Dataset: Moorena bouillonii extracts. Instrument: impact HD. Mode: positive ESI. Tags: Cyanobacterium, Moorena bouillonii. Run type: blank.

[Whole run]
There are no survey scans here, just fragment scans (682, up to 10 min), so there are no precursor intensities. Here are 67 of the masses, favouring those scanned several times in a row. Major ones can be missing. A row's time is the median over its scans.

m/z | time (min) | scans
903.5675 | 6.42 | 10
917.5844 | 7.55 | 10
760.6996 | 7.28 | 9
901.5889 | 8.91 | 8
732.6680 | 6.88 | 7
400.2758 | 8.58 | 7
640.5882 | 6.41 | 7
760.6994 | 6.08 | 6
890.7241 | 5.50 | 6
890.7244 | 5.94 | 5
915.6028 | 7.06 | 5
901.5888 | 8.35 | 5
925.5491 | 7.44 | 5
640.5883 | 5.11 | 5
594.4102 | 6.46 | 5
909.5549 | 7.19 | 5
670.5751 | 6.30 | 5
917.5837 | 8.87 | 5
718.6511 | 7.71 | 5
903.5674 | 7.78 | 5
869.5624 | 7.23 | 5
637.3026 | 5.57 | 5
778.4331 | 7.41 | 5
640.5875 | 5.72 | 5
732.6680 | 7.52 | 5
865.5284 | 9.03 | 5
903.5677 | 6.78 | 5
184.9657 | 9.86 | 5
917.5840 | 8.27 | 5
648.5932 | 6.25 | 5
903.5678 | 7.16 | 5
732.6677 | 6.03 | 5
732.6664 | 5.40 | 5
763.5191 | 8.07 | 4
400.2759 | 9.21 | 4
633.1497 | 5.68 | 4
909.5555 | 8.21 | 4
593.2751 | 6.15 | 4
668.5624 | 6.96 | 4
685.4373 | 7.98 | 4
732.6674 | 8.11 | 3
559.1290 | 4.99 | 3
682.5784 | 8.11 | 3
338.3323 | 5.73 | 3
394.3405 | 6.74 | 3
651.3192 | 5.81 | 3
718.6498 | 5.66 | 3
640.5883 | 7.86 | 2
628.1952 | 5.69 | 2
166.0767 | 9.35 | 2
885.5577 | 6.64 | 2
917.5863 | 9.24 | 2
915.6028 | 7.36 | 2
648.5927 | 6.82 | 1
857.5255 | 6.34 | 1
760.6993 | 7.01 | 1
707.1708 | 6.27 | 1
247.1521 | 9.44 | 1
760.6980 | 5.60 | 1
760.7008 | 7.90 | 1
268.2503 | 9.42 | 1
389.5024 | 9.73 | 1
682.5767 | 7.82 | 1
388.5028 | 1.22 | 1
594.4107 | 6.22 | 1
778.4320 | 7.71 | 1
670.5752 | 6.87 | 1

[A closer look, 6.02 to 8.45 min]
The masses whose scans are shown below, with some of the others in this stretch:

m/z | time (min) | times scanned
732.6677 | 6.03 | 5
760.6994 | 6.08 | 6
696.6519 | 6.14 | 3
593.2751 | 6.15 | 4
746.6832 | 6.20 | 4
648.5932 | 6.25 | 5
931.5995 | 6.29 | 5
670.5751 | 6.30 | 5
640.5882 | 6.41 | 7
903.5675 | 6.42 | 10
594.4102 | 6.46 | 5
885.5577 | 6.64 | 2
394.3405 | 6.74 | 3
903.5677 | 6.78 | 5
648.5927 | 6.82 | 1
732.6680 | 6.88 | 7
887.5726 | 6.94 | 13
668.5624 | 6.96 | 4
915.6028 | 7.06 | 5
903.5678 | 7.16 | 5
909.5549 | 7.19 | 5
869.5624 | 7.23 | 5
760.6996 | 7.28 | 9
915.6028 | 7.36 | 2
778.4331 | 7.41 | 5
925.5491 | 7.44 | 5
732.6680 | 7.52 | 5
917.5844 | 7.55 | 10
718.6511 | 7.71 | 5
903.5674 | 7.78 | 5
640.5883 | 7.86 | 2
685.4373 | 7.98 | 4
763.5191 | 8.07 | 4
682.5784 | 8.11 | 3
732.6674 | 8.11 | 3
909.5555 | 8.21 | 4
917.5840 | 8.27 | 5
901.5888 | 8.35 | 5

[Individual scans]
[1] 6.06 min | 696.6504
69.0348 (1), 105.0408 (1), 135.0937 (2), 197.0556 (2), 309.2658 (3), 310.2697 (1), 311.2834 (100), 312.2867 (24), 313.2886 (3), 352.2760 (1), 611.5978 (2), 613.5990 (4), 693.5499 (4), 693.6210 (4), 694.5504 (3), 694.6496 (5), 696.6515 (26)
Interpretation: Best ion formula, uncertain: C43H86NO5+. This scan alone may not settle the call.

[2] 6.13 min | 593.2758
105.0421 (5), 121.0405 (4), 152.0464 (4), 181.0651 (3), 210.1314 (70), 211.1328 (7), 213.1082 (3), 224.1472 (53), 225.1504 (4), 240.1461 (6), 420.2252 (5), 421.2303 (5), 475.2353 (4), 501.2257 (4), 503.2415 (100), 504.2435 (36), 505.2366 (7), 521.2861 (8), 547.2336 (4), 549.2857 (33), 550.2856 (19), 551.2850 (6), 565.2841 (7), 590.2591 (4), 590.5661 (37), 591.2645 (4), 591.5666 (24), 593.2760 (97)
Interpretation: Best ion formula, uncertain: C35H37N4O5+. This scan alone may not settle the call.
Peaks:
  593.2760 C35H37N4O5+ (precursor)
  549.2857 C34H37N4O3+ loss of CO2
  503.2415 C29H33N3O5+•

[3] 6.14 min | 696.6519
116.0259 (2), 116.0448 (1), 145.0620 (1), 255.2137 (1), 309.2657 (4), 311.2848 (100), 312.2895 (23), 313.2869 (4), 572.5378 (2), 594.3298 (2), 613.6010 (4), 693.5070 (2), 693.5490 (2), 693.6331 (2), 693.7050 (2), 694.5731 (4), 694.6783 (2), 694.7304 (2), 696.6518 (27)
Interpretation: Best ion formula, uncertain: C43H86NO5+. This scan alone may not settle the call.

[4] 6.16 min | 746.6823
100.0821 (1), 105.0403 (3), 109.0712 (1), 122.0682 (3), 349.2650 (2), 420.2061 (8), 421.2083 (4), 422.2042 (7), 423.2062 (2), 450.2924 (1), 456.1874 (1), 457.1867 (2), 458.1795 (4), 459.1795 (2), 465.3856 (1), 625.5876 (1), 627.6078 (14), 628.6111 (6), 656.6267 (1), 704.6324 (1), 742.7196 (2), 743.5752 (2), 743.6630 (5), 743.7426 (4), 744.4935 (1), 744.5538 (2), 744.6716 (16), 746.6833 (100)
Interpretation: Best ion formula, uncertain: C51H88NO2+. This scan alone may not settle the call.

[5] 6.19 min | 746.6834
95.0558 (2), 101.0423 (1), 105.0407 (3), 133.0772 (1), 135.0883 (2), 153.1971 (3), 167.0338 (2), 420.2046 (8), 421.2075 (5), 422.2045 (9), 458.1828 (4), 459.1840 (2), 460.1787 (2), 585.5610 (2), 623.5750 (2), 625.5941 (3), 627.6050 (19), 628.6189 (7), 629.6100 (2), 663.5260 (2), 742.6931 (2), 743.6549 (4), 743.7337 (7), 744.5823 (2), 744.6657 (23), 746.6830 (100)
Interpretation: Best ion formula, uncertain: C51H88NO2+. This scan alone may not settle the call.

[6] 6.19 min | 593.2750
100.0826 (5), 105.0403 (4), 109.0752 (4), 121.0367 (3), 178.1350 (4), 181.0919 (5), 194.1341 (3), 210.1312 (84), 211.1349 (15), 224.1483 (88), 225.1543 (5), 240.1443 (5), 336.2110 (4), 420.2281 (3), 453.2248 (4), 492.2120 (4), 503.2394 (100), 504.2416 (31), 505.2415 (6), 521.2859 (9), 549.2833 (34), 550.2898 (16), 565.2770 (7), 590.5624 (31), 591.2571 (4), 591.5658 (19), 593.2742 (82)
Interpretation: Best ion formula, uncertain: C35H37N4O5+. This scan alone may not settle the call.

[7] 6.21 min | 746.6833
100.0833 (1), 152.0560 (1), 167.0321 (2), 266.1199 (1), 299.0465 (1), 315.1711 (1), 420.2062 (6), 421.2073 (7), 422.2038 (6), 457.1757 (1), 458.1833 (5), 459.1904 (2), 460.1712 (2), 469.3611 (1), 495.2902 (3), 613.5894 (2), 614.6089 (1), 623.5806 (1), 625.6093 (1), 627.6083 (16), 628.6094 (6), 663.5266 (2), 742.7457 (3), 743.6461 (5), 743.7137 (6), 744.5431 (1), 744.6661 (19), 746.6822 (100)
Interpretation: Best ion formula, uncertain: C51H88NO2+. This scan alone may not settle the call.

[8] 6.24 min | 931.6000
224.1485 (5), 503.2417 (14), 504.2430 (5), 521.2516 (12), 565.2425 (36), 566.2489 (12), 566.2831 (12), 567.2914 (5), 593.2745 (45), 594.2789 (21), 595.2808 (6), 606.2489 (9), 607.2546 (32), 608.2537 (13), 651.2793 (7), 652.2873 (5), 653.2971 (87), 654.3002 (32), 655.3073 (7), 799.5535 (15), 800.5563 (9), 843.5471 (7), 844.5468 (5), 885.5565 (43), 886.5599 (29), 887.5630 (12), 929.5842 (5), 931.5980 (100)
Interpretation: Mass differences fit C2H6O to 885.5565, C5H8O4 to 799.5535.

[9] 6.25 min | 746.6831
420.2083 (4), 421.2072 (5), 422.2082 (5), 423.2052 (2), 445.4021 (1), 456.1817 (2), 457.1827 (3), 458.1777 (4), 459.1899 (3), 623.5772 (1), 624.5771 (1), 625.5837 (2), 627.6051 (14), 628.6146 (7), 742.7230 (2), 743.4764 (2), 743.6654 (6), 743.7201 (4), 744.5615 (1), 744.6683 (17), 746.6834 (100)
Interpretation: Best ion formula, uncertain: C51H88NO2+. This scan alone may not settle the call.

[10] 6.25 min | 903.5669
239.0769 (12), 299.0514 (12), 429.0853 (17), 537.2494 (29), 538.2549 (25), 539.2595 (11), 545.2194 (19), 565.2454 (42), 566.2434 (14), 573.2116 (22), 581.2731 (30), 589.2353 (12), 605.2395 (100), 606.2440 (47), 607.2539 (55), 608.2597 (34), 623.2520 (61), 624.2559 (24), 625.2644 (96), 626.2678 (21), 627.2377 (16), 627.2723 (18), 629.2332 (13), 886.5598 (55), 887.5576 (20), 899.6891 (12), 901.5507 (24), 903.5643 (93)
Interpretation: Best ion formula, uncertain: C55H75N4O7+.
Peaks:
  903.5643 C55H75N4O7+ (precursor)
  886.5598 C55H74N4O6+•
  625.2644 C35H37N4O7+
  623.2520 C35H35N4O7+
  607.2539 C35H35N4O6+
  605.2395 C35H33N4O6+
  589.2353 C36H33N2O6+
  565.2454 C33H33N4O5+
  545.2194 C33H29N4O4+
  538.2549 C29H36N3O7+
  537.2494 C32H33N4O4+
  429.0853 C24H15NO7+•
  239.0769 C9H11N4O4+
Possible structures for C55H74N4O7 [M+H]+ (probability):
  C=Cc1c(C)c2cc3nc(c4c5nc(cc6[nH]c(cc1[nH]2)c(C)c6CC)C(C)=C5C(=O)OC4(O)C(=O)OC)C(CCC(=O)OCC=C(C)CCCC(C)CCCC(C)CCCC(C)C)C3C, p=0.07
  CCC1=C(C)C2=NC1=CC1=C(C)C3=C(O)C(O)(C(=O)OC)C(=C4NC(=CC5=NC(=C2)C(C(C)=O)=C5C)C(C)C4CCC(=O)OCC=C(C)CCCC(C)CCCC(C)CCCC(C)C)C3=N1, p=0.05
  none of these, p=0.88

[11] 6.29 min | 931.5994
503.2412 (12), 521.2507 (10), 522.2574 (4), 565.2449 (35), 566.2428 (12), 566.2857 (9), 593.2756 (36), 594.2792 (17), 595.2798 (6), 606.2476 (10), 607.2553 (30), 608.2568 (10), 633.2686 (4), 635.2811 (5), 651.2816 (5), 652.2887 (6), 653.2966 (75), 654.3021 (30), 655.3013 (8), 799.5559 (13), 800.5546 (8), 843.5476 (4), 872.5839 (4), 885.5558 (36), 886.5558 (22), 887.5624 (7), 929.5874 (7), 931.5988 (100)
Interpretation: Mass differences fit C2H6O to 885.5558, C5H8O4 to 799.5559.

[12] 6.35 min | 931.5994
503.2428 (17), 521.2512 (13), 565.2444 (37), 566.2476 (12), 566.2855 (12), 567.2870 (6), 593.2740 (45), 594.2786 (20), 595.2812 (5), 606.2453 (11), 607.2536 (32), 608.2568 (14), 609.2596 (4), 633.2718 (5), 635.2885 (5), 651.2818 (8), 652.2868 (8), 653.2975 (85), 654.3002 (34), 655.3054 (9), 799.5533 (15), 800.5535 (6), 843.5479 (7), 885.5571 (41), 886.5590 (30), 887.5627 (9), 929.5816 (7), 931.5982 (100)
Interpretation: Mass differences fit C2H6O to 885.5571, C5H8O4 to 799.5533.

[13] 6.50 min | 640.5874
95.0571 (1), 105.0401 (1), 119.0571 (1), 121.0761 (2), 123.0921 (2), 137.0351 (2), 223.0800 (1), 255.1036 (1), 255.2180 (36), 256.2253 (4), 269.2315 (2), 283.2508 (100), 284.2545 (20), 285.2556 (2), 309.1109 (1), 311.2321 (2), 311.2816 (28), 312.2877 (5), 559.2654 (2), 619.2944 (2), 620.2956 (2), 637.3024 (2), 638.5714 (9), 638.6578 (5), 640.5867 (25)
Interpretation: Best ion formula, uncertain: C39H78NO5+.

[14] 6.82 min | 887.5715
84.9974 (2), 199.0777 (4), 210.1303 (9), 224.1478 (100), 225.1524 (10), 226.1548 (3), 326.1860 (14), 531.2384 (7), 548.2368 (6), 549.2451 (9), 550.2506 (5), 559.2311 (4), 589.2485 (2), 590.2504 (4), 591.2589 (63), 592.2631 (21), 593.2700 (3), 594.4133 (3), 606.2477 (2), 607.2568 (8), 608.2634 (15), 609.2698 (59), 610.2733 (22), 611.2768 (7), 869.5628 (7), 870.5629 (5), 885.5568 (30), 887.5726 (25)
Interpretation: Best ion formula, uncertain: C55H75N4O6+.
Peaks:
  887.5726 C55H75N4O6+ (precursor)
  609.2698 C35H37N4O6+
  608.2634 C35H36N4O6+•
  607.2568 C35H35N4O6+
  591.2589 C35H35N4O5+
  531.2384 C33H31N4O3+
  326.1860 C19H24N3O2+

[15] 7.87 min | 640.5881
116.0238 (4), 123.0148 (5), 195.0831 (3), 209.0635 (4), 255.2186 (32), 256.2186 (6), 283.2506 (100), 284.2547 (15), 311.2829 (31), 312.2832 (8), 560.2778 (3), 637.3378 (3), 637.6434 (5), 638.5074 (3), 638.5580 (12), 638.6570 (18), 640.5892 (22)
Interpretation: Best ion formula, uncertain: C39H78NO5+.

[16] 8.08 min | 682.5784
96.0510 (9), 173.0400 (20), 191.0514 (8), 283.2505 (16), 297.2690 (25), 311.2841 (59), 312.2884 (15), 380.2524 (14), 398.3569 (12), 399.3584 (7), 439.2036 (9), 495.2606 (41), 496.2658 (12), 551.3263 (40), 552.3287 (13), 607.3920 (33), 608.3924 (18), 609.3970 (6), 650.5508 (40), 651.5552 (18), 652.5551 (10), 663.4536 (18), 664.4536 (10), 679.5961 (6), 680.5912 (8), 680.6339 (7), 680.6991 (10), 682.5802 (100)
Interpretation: Mass differences fit CH4O to 650.5508.

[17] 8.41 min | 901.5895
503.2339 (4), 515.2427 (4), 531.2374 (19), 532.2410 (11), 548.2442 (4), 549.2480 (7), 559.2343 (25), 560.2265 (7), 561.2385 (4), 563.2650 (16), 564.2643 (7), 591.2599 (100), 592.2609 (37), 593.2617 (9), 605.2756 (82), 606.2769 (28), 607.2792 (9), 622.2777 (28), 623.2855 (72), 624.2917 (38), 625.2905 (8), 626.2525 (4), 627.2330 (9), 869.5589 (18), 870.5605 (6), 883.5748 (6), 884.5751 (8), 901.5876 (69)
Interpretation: Likely formula C56H76N4O6 ([M+H]+, ion C56H77N4O6+). Class: Tetrapyrroles and derivatives.
Peaks:
  901.5876 C56H77N4O6+ (precursor)
  883.5748 C56H75N4O5+ loss of H2O
  869.5589 C55H73N4O5+ loss of CH4O
  623.2855 C36H39N4O6+
  622.2777 C36H38N4O6+•
  605.2756 C36H37N4O5+
  591.2599 C35H35N4O5+
  563.2650 C34H35N4O4+
  559.2343 C34H31N4O4+
  549.2480 C33H33N4O4+
  531.2374 C33H31N4O3+

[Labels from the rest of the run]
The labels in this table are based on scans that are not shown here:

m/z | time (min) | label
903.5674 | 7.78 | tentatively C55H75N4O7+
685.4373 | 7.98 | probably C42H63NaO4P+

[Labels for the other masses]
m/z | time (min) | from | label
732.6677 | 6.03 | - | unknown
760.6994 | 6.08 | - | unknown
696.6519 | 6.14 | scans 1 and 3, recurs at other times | tentatively C43H86NO5+ (perhaps background, or a peak's tail)
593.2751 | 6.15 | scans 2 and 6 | tentatively C35H37N4O5+
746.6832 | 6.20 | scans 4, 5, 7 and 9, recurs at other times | tentatively C51H88NO2+ (perhaps background, or a peak's tail)
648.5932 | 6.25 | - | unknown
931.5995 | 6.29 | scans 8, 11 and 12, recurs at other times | unknown (perhaps background, or a peak's tail)
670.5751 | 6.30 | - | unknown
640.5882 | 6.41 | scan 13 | tentatively C39H78NO5+
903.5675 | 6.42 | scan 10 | tentatively C55H75N4O7+
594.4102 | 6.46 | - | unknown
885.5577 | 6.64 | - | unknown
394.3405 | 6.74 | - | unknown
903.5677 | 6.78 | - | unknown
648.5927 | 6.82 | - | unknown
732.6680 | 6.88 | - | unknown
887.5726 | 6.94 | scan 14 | tentatively C55H75N4O6+
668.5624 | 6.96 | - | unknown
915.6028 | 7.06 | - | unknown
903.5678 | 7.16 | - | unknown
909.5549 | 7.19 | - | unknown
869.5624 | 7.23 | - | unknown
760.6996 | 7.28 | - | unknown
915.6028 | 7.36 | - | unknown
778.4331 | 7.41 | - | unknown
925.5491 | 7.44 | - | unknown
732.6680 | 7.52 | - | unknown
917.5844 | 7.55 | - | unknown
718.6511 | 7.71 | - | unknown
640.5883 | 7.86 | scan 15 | tentatively C39H78NO5+
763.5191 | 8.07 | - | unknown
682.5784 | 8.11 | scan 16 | unknown
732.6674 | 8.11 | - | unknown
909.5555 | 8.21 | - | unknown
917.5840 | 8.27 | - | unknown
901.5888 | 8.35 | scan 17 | probably C56H76N4O6 [M+H]+